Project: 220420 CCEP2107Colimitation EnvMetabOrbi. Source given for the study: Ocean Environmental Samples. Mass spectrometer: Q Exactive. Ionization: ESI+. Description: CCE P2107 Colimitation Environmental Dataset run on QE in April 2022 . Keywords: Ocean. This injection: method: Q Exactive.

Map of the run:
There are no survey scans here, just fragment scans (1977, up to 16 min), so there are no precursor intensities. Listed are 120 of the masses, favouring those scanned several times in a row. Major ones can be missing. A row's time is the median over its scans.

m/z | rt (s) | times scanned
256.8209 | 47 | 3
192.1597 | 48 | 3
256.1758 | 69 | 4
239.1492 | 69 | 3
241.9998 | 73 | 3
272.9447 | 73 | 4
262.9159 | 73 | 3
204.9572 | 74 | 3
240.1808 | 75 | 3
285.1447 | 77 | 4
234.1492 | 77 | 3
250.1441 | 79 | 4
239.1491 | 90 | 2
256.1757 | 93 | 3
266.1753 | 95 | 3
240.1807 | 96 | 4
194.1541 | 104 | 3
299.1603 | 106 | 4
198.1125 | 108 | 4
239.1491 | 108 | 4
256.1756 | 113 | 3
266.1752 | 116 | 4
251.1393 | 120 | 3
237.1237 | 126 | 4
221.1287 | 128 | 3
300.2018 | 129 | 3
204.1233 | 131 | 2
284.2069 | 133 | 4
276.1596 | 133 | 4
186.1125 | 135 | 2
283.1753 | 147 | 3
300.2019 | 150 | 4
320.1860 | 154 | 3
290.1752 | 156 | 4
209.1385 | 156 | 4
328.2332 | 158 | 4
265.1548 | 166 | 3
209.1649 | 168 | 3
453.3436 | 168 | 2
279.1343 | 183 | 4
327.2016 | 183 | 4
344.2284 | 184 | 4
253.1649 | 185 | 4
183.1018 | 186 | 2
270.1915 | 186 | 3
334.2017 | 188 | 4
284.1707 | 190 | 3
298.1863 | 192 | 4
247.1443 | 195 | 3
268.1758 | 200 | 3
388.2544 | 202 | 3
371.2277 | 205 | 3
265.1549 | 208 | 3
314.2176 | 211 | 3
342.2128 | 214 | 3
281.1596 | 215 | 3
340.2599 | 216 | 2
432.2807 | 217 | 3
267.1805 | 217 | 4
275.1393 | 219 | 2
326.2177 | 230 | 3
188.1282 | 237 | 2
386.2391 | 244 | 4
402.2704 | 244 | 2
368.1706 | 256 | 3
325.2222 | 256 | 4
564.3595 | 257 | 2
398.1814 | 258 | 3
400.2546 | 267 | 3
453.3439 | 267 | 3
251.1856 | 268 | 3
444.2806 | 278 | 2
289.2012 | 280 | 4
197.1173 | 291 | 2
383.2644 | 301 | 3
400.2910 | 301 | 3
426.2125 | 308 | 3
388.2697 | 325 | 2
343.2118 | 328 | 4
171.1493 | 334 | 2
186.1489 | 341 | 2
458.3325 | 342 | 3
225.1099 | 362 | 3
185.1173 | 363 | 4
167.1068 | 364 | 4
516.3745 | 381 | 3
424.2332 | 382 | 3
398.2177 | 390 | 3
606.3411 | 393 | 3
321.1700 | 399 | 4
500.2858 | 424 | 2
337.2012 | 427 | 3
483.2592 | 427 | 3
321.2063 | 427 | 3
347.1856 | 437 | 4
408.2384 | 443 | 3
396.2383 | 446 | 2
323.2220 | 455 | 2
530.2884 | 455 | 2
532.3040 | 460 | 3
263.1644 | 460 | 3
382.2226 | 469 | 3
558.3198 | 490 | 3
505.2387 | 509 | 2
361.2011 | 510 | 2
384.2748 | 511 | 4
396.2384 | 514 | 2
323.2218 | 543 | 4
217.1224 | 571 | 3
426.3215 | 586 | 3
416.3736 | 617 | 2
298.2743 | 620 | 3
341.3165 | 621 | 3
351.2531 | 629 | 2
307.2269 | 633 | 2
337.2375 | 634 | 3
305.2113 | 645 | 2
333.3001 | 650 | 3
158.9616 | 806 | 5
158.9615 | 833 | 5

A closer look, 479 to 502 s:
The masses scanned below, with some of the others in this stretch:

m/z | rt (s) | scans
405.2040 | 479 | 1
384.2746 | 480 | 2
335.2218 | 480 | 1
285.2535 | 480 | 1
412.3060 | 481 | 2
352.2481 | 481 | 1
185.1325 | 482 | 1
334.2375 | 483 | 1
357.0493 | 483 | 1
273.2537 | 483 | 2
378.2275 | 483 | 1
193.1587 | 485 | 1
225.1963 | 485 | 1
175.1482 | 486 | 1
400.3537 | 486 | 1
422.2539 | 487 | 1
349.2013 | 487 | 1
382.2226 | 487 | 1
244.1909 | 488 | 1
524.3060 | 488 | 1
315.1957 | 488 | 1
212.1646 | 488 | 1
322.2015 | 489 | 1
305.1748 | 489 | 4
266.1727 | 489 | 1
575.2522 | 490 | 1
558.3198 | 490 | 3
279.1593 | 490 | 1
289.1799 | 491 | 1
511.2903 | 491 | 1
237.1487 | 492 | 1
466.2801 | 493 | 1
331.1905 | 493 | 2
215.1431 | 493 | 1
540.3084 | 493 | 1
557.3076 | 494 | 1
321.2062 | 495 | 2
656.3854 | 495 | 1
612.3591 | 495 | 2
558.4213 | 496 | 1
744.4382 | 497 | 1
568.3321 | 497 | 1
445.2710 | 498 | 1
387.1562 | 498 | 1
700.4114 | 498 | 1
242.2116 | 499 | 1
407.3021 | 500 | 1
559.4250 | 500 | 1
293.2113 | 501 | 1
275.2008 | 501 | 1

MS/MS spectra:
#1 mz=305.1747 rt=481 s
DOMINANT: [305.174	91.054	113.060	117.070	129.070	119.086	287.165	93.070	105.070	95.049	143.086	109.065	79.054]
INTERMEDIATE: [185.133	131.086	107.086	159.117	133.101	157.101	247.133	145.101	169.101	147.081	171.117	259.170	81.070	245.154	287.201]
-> Composition C18H25O4+; not identified further. (p = 0.99).
Fragment ions:
- m/z 79.054 C6H7+
- m/z 81.070 C6H9+
- m/z 91.054 C7H7+
- m/z 93.070 C7H9+
- m/z 95.049 C6H7O+
- m/z 105.070 C8H9+
- m/z 107.086 C8H11+
- m/z 109.065 C7H9O+
- m/z 113.060 C6H9O2+
- m/z 117.070 C9H9+
- m/z 119.086 C9H11+
- m/z 129.070 C10H9+
- m/z 131.086 C10H11+
- m/z 133.101 C10H13+
- m/z 143.086 C11H11+
- m/z 145.101 C11H13+
- m/z 147.081 C10H11O+
- m/z 157.101 C12H13+
- m/z 159.117 C12H15+
- m/z 169.101 C13H13+
- m/z 171.117 C13H15+
- m/z 185.133 C14H17+
- m/z 245.154 C16H21O2+ (loss of C2H4O2)
- m/z 247.133 C15H19O3+ (loss of C3H6O)
- m/z 259.170 C17H23O2+ (loss of CH2O2)
- m/z 287.165 C18H23O3+ (loss of H2O)
- m/z 305.174 precursor

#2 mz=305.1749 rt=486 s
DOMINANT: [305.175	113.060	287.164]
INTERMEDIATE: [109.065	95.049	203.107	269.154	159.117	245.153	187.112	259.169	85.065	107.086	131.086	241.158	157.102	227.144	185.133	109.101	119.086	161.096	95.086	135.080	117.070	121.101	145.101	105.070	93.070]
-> Composition C18H25O4+; not identified further. (p = 1.00).
Fragment ions:
- m/z 85.065 C5H9O+
- m/z 93.070 C7H9+
- m/z 95.049 C6H7O+
- m/z 95.086 C7H11+
- m/z 105.070 C8H9+
- m/z 107.086 C8H11+
- m/z 109.065 C7H9O+
- m/z 109.101 C8H13+
- m/z 113.060 C6H9O2+
- m/z 117.070 C9H9+
- m/z 119.086 C9H11+
- m/z 121.101 C9H13+
- m/z 131.086 C10H11+
- m/z 135.080 C9H11O+
- m/z 145.101 C11H13+
- m/z 157.102 C12H13+
- m/z 159.117 C12H15+
- m/z 161.096 C11H13O+
- m/z 185.133 C14H17+
- m/z 187.112 C13H15O+
- m/z 203.107 C13H15O2+
- m/z 227.144 C16H19O+ (loss of C2H6O3)
- m/z 241.158 C17H21O+ (loss of CH2O2 + H2O)
- m/z 245.153 C16H21O2+ (loss of C2H4O2)
- m/z 259.169 C17H23O2+ (loss of CH2O2)
- m/z 269.154 C18H21O2+ (loss of 2 H2O)
- m/z 287.164 C18H23O3+ (loss of H2O)
- m/z 305.175 precursor

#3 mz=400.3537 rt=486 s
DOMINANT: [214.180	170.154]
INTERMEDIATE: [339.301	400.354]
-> Ion C22H46N3O3+, likely [M+H]+ of C22H45N3O3; structure open. (p = 0.96). Class: Fatty Acyls.
Fragment ions:
- m/z 170.154 C10H20NO+
- m/z 214.180 C12H24NO2+
- m/z 339.301 C20H39N2O2+ (loss of C2H7NO)
- m/z 400.354 precursor
Ranked candidates for C22H45N3O3 [M+H]+:
- CCCCCCCC(=O)NCCN(CCO)CCNC(=O)CCCCCCC (0.21)
- CCCCCCCC(=O)NCCNCCN(CCO)C(=O)CCCCCCC (in silico) (0.03)
- not listed (0.76)

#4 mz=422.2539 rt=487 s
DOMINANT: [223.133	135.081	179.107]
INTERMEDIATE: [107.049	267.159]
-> Ion C23H36NO6+, likely [M+NH4]+ of C23H32O6; structure open. (p = 0.99). Class: Benzene and substituted derivatives.
Fragment ions:
- m/z 107.049 C7H7O+
- m/z 135.081 C9H11O+
- m/z 179.107 C11H15O2+
- m/z 223.133 C13H19O3+
- m/z 267.159 C15H23O4+
Ranked candidates for C23H32O6 [M+NH4]+:
- CC(C)(c1ccc(OCCOCCO)cc1)c1ccc(OCCOCCO)cc1 (0.18)
- CC(C)(c1ccc(OCCO)cc1)c1ccc(OCCOCCOCCO)cc1 (in silico) (0.18)
- not listed (0.64)

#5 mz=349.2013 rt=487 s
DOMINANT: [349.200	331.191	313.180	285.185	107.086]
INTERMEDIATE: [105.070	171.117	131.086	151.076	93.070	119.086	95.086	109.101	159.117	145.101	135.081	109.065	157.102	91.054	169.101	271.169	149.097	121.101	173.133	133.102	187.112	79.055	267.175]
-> Ion C20H29O5+, likely [M+H]+ of C20H28O5; structure open. (p = 0.87).
Fragment ions:
- m/z 79.055 C6H7+
- m/z 91.054 C7H7+
- m/z 93.070 C7H9+
- m/z 95.086 C7H11+
- m/z 105.070 C8H9+
- m/z 107.086 C8H11+
- m/z 109.065 C7H9O+
- m/z 109.101 C8H13+
- m/z 119.086 C9H11+
- m/z 121.101 C9H13+
- m/z 131.086 C10H11+
- m/z 133.102 C10H13+
- m/z 135.081 C9H11O+
- m/z 145.101 C11H13+
- m/z 149.097 C10H13O+
- m/z 151.076 C9H11O2+
- m/z 157.102 C12H13+
- m/z 159.117 C12H15+
- m/z 169.101 C13H13+
- m/z 171.117 C13H15+
- m/z 173.133 C13H17+
- m/z 187.112 C13H15O+
- m/z 267.175 C19H23O+
- m/z 285.185 C19H25O2+ (loss of CH2O2 + H2O)
- m/z 313.180 C20H25O3+ (loss of 2 H2O)
- m/z 331.191 C20H27O4+ (loss of H2O)
- m/z 349.200 precursor

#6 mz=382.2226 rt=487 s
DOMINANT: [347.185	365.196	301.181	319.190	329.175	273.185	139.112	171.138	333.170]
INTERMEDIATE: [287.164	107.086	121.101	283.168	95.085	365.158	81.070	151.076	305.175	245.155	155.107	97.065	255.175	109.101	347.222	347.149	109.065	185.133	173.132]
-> Ion C20H32NO6+, likely [M+NH4]+ of C20H28O6; structure open. (p = 0.96).
Fragment ions:
- m/z 81.070 C6H9+
- m/z 95.085 C7H11+
- m/z 97.065 C6H9O+
- m/z 107.086 C8H11+
- m/z 109.065 C7H9O+
- m/z 109.101 C8H13+
- m/z 121.101 C9H13+
- m/z 139.112 C9H15O+
- m/z 151.076 C9H11O2+
- m/z 155.107 C9H15O2+
- m/z 171.138 C10H19O2+
- m/z 173.132 C13H17+
- m/z 185.133 C14H17+
- m/z 245.155 C16H21O2+
- m/z 255.175 C18H23O+
- m/z 273.185 C18H25O2+
- m/z 287.164 C18H23O3+
- m/z 301.181 C19H25O3+
- m/z 305.175 C18H25O4+ (loss of C2H7NO2)
- m/z 319.190 C19H27O4+ (loss of CH5NO2)
- m/z 329.175 C20H25O4+ (loss of 2 H2O + NH3)
- m/z 333.170 C19H25O5+
- m/z 347.185 C20H27O5+ (loss of H2O + NH3)
- m/z 365.196 C20H29O6+ (loss of NH3)

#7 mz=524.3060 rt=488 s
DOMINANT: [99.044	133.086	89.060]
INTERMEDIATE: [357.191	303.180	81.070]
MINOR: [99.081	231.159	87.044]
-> Ion C24H46NO11+, likely [M+NH4]+ of C24H42O11; structure open. (p = 0.99). Class: Organooxygen compounds.
Fragment ions:
- m/z 81.070 C6H9+
- m/z 87.044 C4H7O2+
- m/z 89.060 C4H9O2+
- m/z 99.044 C5H7O2+
- m/z 99.081 C6H11O+
- m/z 133.086 C6H13O3+
- m/z 231.159 C12H23O4+
- m/z 303.180 C15H27O6+

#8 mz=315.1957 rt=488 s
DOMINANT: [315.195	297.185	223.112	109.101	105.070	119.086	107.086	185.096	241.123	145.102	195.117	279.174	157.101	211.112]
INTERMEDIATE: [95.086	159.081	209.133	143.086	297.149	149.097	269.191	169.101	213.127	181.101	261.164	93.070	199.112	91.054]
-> Composition C20H27O3+; not identified further. (p = 1.00).
Fragment ions:
- m/z 91.054 C7H7+
- m/z 93.070 C7H9+
- m/z 95.086 C7H11+
- m/z 105.070 C8H9+
- m/z 107.086 C8H11+
- m/z 109.101 C8H13+
- m/z 119.086 C9H11+
- m/z 143.086 C11H11+
- m/z 145.102 C11H13+
- m/z 149.097 C10H13O+
- m/z 157.101 C12H13+
- m/z 159.081 C11H11O+
- m/z 169.101 C13H13+
- m/z 181.101 C14H13+
- m/z 185.096 C13H13O+
- m/z 195.117 C15H15+
- m/z 199.112 C14H15O+
- m/z 209.133 C16H17+
- m/z 211.112 C15H15O+
- m/z 213.127 C15H17O+
- m/z 241.123 C16H17O2+ (loss of C4H10O)
- m/z 261.164 C20H21+ (loss of 3 H2O)
- m/z 279.174 C20H23O+ (loss of 2 H2O)
- m/z 297.185 C20H25O2+ (loss of H2O)
- m/z 315.195 precursor

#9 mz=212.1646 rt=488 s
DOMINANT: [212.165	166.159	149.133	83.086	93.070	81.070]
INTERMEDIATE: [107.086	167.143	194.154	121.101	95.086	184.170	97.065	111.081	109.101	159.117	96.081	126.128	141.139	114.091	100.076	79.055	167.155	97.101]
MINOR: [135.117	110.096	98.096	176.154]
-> Composition C12H22NO2+; not identified further. (p = 1.00).
Fragment ions:
- m/z 79.055 C6H7+
- m/z 81.070 C6H9+
- m/z 83.086 C6H11+
- m/z 93.070 C7H9+
- m/z 95.086 C7H11+
- m/z 96.081 C6H10N+
- m/z 97.065 C6H9O+
- m/z 97.101 C7H13+
- m/z 98.096 C6H12N+
- m/z 100.076 C5H10NO+
- m/z 107.086 C8H11+
- m/z 109.101 C8H13+
- m/z 110.096 C7H12N+
- m/z 111.081 C7H11O+
- m/z 114.091 C6H12NO+ (loss of C6H10O)
- m/z 121.101 C9H13+ (loss of C3H9NO2)
- m/z 126.128 C8H16N+ (loss of C4H6O2)
- m/z 135.117 C10H15+ (loss of C2H7NO2)
- m/z 149.133 C11H17+ (loss of CH5NO2)
- m/z 159.117 C12H15+ (loss of 2 H2O + NH3)
- m/z 166.159 C11H20N+ (loss of CH2O2)
- m/z 167.143 C11H19O+ (loss of CH3NO)
- m/z 184.170 C11H22NO+ (loss of CO)
- m/z 194.154 C12H20NO+ (loss of H2O)
- m/z 212.165 precursor

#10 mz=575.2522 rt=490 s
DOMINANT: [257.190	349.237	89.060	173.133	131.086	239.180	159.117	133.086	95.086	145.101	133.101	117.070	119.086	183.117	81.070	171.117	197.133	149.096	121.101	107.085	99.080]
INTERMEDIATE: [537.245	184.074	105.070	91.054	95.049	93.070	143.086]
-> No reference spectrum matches. Formula candidates: C27H43O11S+ 0.73. Top candidate: [M+H]+ of C27H42O11S. If C27H43O11S+: fragment formulas: 349.237 C21H33O4+, 257.190 C18H25O+, 239.180 C18H23+, 197.133 C15H17+, 183.117 C14H15+, 173.133 C13H17+, 171.117 C13H15+, 159.117 C12H15+, 149.096 C10H13O+, 145.101 C11H13+, 143.086 C11H11+, 133.101 C10H13+, 133.086 C6H13O3+, 131.086 C10H11+, 121.101 C9H13+, 119.086 C9H11+, 117.070 C9H9+, 107.085 C8H11+, 105.070 C8H9+, 99.080 C6H11O+, 95.086 C7H11+, 95.049 C6H7O+, 93.070 C7H9+, 91.054 C7H7+, 89.060 C4H9O2+, 81.070 C6H9+.

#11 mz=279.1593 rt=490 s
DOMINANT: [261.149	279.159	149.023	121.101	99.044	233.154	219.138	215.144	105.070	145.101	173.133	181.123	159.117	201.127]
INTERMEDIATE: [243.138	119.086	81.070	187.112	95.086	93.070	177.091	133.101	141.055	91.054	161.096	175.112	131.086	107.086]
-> Ion C16H23O4+, likely [M+H]+ of C16H22O4; structure open. (p = 0.83).
Fragment ions:
- m/z 81.070 C6H9+
- m/z 91.054 C7H7+
- m/z 93.070 C7H9+
- m/z 95.086 C7H11+
- m/z 99.044 C5H7O2+
- m/z 105.070 C8H9+
- m/z 107.086 C8H11+
- m/z 119.086 C9H11+
- m/z 121.101 C9H13+
- m/z 131.086 C10H11+
- m/z 133.101 C10H13+
- m/z 141.055 C7H9O3+
- m/z 145.101 C11H13+
- m/z 149.023 C8H5O3+
- m/z 159.117 C12H15+
- m/z 161.096 C11H13O+
- m/z 173.133 C13H17+
- m/z 175.112 C12H15O+
- m/z 177.091 C11H13O2+
- m/z 181.123 C11H17O2+ (loss of C5H6O2)
- m/z 187.112 C13H15O+ (loss of C3H8O3)
- m/z 201.127 C14H17O+ (loss of C2H6O3)
- m/z 215.144 C15H19O+ (loss of CH2O2 + H2O)
- m/z 219.138 C14H19O2+ (loss of C2H4O2)
- m/z 233.154 C15H21O2+ (loss of CH2O2)
- m/z 243.138 C16H19O2+ (loss of 2 H2O)
- m/z 261.149 C16H21O3+ (loss of H2O)
- m/z 279.159 precursor

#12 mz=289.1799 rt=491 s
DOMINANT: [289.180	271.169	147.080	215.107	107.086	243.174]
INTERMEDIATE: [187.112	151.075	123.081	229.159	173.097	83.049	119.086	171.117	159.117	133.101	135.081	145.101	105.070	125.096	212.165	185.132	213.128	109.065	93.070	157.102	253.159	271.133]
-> Composition C18H25O3+; not identified further. (p = 0.99).
Fragment ions:
- m/z 83.049 C5H7O+
- m/z 93.070 C7H9+
- m/z 105.070 C8H9+
- m/z 107.086 C8H11+
- m/z 109.065 C7H9O+
- m/z 119.086 C9H11+
- m/z 123.081 C8H11O+
- m/z 125.096 C8H13O+
- m/z 133.101 C10H13+
- m/z 135.081 C9H11O+
- m/z 145.101 C11H13+
- m/z 147.080 C10H11O+
- m/z 151.075 C9H11O2+
- m/z 157.102 C12H13+
- m/z 159.117 C12H15+
- m/z 171.117 C13H15+
- m/z 173.097 C12H13O+
- m/z 185.132 C14H17+
- m/z 187.112 C13H15O+
- m/z 213.128 C15H17O+ (loss of C3H8O2)
- m/z 215.107 C14H15O2+ (loss of C4H10O)
- m/z 229.159 C16H21O+ (loss of C2H4O2)
- m/z 243.174 C17H23O+ (loss of CH2O2)
- m/z 253.159 C18H21O+ (loss of 2 H2O)
- m/z 271.169 C18H23O2+ (loss of H2O)
- m/z 289.180 precursor

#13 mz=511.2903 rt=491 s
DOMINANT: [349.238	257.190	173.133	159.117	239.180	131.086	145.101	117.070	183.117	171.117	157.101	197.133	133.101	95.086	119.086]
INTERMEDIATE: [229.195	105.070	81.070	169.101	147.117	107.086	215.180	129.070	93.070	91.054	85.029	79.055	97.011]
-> A weak lead: MGMG 18:5, C27H42O9, [M+H]+. (p = 0.67).
Fragment ions:
- m/z 79.055 C6H7+
- m/z 81.070 C6H9+
- m/z 85.029 C4H5O2+
- m/z 91.054 C7H7+
- m/z 93.070 C7H9+
- m/z 95.086 C7H11+
- m/z 105.070 C8H9+
- m/z 107.086 C8H11+
- m/z 117.070 C9H9+
- m/z 119.086 C9H11+
- m/z 129.070 C10H9+
- m/z 131.086 C10H11+
- m/z 133.101 C10H13+
- m/z 145.101 C11H13+
- m/z 147.117 C11H15+
- m/z 157.101 C12H13+
- m/z 159.117 C12H15+
- m/z 169.101 C13H13+
- m/z 171.117 C13H15+
- m/z 173.133 C13H17+
- m/z 183.117 C14H15+
- m/z 197.133 C15H17+
- m/z 215.180 C16H23+
- m/z 229.195 C17H25+
- m/z 239.180 C18H23+
- m/z 257.190 C18H25O+
- m/z 349.238 C21H33O4+

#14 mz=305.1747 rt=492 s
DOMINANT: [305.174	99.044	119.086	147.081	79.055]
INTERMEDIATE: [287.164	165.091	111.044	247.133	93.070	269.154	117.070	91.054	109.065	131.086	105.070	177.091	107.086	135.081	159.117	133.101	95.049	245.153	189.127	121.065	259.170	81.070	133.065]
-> Composition C18H25O4+; not identified further. (p = 0.99).
Fragment ions:
- m/z 79.055 C6H7+
- m/z 81.070 C6H9+
- m/z 91.054 C7H7+
- m/z 93.070 C7H9+
- m/z 95.049 C6H7O+
- m/z 99.044 C5H7O2+
- m/z 105.070 C8H9+
- m/z 107.086 C8H11+
- m/z 109.065 C7H9O+
- m/z 111.044 C6H7O2+
- m/z 117.070 C9H9+
- m/z 119.086 C9H11+
- m/z 121.065 C8H9O+
- m/z 131.086 C10H11+
- m/z 133.065 C9H9O+
- m/z 133.101 C10H13+
- m/z 135.081 C9H11O+
- m/z 147.081 C10H11O+
- m/z 159.117 C12H15+
- m/z 165.091 C10H13O2+
- m/z 177.091 C11H13O2+
- m/z 189.127 C13H17O+
- m/z 245.153 C16H21O2+ (loss of C2H4O2)
- m/z 247.133 C15H19O3+ (loss of C3H6O)
- m/z 259.170 C17H23O2+ (loss of CH2O2)
- m/z 269.154 C18H21O2+ (loss of 2 H2O)
- m/z 287.164 C18H23O3+ (loss of H2O)
- m/z 305.174 precursor

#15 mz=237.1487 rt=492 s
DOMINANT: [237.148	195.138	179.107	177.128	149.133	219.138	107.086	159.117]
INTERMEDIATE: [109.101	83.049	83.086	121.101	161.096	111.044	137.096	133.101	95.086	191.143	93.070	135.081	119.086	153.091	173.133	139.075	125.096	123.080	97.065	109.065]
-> Ion C14H21O3+, likely [M+H]+ of C14H20O3; structure open. (p = 0.78).
Fragment ions:
- m/z 83.049 C5H7O+
- m/z 83.086 C6H11+
- m/z 93.070 C7H9+
- m/z 95.086 C7H11+
- m/z 97.065 C6H9O+
- m/z 107.086 C8H11+
- m/z 109.065 C7H9O+
- m/z 109.101 C8H13+
- m/z 111.044 C6H7O2+
- m/z 119.086 C9H11+
- m/z 121.101 C9H13+
- m/z 123.080 C8H11O+
- m/z 125.096 C8H13O+
- m/z 133.101 C10H13+
- m/z 135.081 C9H11O+
- m/z 137.096 C9H13O+
- m/z 139.075 C8H11O2+ (loss of C6H10O)
- m/z 149.133 C11H17+ (loss of C3H4O3)
- m/z 153.091 C9H13O2+ (loss of C5H8O)
- m/z 159.117 C12H15+ (loss of C2H6O3)
- m/z 161.096 C11H13O+ (loss of C3H8O2)
- m/z 173.133 C13H17+ (loss of CH2O2 + H2O)
- m/z 177.128 C12H17O+ (loss of C2H4O2)
- m/z 179.107 C11H15O2+ (loss of C3H6O)
- m/z 191.143 C13H19O+ (loss of CH2O2)
- m/z 195.138 C12H19O2+ (loss of C2H2O)
- m/z 219.138 C14H19O2+ (loss of H2O)
- m/z 237.148 precursor

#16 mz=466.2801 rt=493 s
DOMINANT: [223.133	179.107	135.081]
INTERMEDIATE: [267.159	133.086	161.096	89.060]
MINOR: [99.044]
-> Ion C25H40NO7+, likely [M+NH4]+ of C25H36O7; structure open. (p = 0.97). Class: Benzene and substituted derivatives.
Fragment ions:
- m/z 99.044 C5H7O2+
- m/z 135.081 C9H11O+
- m/z 161.096 C11H13O+
- m/z 179.107 C11H15O2+
- m/z 223.133 C13H19O3+
- m/z 267.159 C15H23O4+
Ranked candidates for C25H36O7 [M+NH4]+:
- CC(C)(c1ccc(OCCOCCO)cc1)c1ccc(OCCOCCOCCO)cc1 (in silico) (0.21)
- not listed (0.79)

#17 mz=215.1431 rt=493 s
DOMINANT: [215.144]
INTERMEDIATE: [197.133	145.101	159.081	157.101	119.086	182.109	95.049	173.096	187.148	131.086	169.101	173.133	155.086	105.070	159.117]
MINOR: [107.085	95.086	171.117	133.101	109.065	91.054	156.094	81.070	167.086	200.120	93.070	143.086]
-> Composition C15H19O+; not identified further. (p = 1.00). Class: Prenol lipids.
Fragment ions:
- m/z 81.070 C6H9+
- m/z 91.054 C7H7+
- m/z 93.070 C7H9+
- m/z 95.049 C6H7O+
- m/z 95.086 C7H11+
- m/z 105.070 C8H9+
- m/z 107.085 C8H11+
- m/z 109.065 C7H9O+
- m/z 119.086 C9H11+ (loss of C6H8O)
- m/z 131.086 C10H11+ (loss of C5H8O)
- m/z 133.101 C10H13+ (loss of C5H6O)
- m/z 143.086 C11H11+ (loss of C4H8O)
- m/z 145.101 C11H13+ (loss of C4H6O)
- m/z 155.086 C12H11+ (loss of C3H8O)
- m/z 156.094 C12H12+•
- m/z 157.101 C12H13+ (loss of C3H6O)
- m/z 159.081 C11H11O+ (loss of C4H8)
- m/z 159.117 C12H15+ (loss of C3H4O)
- m/z 167.086 C13H11+
- m/z 169.101 C13H13+ (loss of C2H6O)
- m/z 171.117 C13H15+ (loss of C2H4O)
- m/z 173.096 C12H13O+ (loss of C3H6)
- m/z 173.133 C13H17+ (loss of C2H2O)
- m/z 182.109 C14H14+•
- m/z 187.148 C14H19+ (loss of CO)
- m/z 197.133 C15H17+ (loss of H2O)
- m/z 200.120 C14H16O+•
- m/z 215.144 precursor

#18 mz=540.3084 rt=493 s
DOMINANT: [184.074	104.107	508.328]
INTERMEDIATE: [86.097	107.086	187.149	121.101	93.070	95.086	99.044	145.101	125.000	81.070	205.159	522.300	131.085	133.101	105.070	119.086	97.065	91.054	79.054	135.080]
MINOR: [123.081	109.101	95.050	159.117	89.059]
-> Level 3: LPC 20:6 | C28H46NO7P | [M+H]+.
Fragment ions:
- m/z 79.054 C6H7+
- m/z 81.070 C6H9+
- m/z 86.097 C5H12N+
- m/z 91.054 C7H7+
- m/z 93.070 C7H9+
- m/z 95.050 C6H7O+
- m/z 95.086 C7H11+
- m/z 97.065 C6H9O+
- m/z 99.044 C5H7O2+
- m/z 104.107 C5H14NO+
- m/z 105.070 C8H9+
- m/z 107.086 C8H11+
- m/z 109.101 C8H13+
- m/z 119.086 C9H11+
- m/z 121.101 C9H13+
- m/z 123.081 C8H11O+
- m/z 125.000 C2H6O4P+
- m/z 131.085 C10H11+
- m/z 133.101 C10H13+
- m/z 135.080 C9H11O+
- m/z 145.101 C11H13+
- m/z 159.117 C12H15+
- m/z 184.074 C5H15NO4P+
- m/z 187.149 C14H19+
- m/z 205.159 C14H21O+
- m/z 522.300 C28H45NO6P+ (loss of H2O)

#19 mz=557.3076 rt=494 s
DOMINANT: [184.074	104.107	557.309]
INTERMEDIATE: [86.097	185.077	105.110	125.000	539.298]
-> Composition C28H47NO8P+; not identified further. (p = 0.95) Class: Glycerophospholipids. What was isolated is the M+1 isotope of that ion.

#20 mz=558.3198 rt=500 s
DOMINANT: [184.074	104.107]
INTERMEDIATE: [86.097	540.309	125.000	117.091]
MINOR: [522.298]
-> A weak lead: LPC 20:5;O, C28H48NO8P, [M+H]+. (p = 0.67).
Fragment ions:
- m/z 86.097 C5H12N+
- m/z 104.107 C5H14NO+
- m/z 117.091 C6H13O2+
- m/z 125.000 C2H6O4P+
- m/z 184.074 C5H15NO4P+
- m/z 522.298 C28H45NO6P+ (loss of 2 H2O)
- m/z 540.309 C28H47NO7P+ (loss of H2O)

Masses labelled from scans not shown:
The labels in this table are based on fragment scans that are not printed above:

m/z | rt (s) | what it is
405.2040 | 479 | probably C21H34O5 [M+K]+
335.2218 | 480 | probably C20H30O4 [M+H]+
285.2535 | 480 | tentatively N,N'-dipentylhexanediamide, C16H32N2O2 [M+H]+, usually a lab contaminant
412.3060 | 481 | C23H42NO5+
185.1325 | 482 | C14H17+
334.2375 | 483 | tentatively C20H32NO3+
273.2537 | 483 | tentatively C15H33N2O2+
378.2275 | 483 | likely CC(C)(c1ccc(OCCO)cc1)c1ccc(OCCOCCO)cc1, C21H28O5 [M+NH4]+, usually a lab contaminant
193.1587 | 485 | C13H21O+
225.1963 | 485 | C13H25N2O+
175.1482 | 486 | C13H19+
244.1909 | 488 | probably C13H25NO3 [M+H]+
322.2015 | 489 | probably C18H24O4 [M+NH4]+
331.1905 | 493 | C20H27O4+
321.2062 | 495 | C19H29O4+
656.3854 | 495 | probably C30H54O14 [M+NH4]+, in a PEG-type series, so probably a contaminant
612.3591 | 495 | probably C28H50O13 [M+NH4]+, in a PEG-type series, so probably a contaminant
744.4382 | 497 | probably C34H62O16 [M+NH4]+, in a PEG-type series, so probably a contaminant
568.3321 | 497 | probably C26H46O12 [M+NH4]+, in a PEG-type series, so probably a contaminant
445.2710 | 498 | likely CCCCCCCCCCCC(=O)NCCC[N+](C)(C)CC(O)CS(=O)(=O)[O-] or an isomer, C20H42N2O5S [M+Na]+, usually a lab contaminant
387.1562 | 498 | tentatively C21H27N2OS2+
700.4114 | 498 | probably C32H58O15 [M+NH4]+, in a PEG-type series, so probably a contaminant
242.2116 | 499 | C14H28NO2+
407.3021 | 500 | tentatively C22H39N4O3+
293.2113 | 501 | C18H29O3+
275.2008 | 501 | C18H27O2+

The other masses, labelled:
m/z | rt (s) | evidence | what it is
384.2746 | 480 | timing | probably [M+NH4]+ of the molecule that gives 405.2040 (C21H34O5)
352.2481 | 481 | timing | probably [M+NH4]+ of the molecule that gives 335.2218 (C20H30O4)
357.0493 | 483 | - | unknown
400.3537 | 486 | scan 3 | probably C22H45N3O3 [M+H]+
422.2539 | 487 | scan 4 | probably C23H32O6 [M+NH4]+
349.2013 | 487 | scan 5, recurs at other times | probably C20H28O5 [M+H]+ (perhaps background, or a peak's tail)
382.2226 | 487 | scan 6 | probably C20H28O6 [M+NH4]+
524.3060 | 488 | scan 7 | probably C24H42O11 [M+NH4]+, in a PEG-type series, so probably a contaminant
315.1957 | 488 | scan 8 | C20H27O3+
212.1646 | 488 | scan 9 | C12H22NO2+
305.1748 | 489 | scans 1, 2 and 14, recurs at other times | C18H25O4+ (perhaps background, or a peak's tail)
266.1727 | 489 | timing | probably [M+Na]+ of the molecule that gives 244.1909 (C13H25NO3)
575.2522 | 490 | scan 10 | unknown
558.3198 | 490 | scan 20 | tentatively LPC 20:5;O, C28H48NO8P [M+H]+
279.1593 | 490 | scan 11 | probably C16H22O4 [M+H]+
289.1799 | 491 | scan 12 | C18H25O3+
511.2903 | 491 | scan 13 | tentatively MGMG 18:5, C27H42O9 [M+H]+
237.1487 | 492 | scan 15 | probably C14H20O3 [M+H]+
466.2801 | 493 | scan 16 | probably C25H36O7 [M+NH4]+
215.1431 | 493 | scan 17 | C15H19O+
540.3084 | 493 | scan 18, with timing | LPC 20:6, C28H46NO7P [M+H]+, though it may just be [M+H-H2O]+ of the molecule that gives 558.3198 (tentatively LPC 20:5;O)
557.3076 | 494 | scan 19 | perhaps an isotope peak of C28H47NO8P+
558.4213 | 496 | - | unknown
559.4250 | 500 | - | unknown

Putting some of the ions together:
- At 479 s, 2 masses probably come from one molecule, C21H34O5: 405.2040 [M+K]+ and 384.2746 [M+NH4]+.
- At 480 s, 2 masses probably come from one molecule, C20H30O4: 335.2218 [M+H]+ and 352.2481 [M+NH4]+.
- At 488 s, 2 masses probably come from one molecule, C13H25NO3: 244.1909 [M+H]+ and 266.1727 [M+Na]+.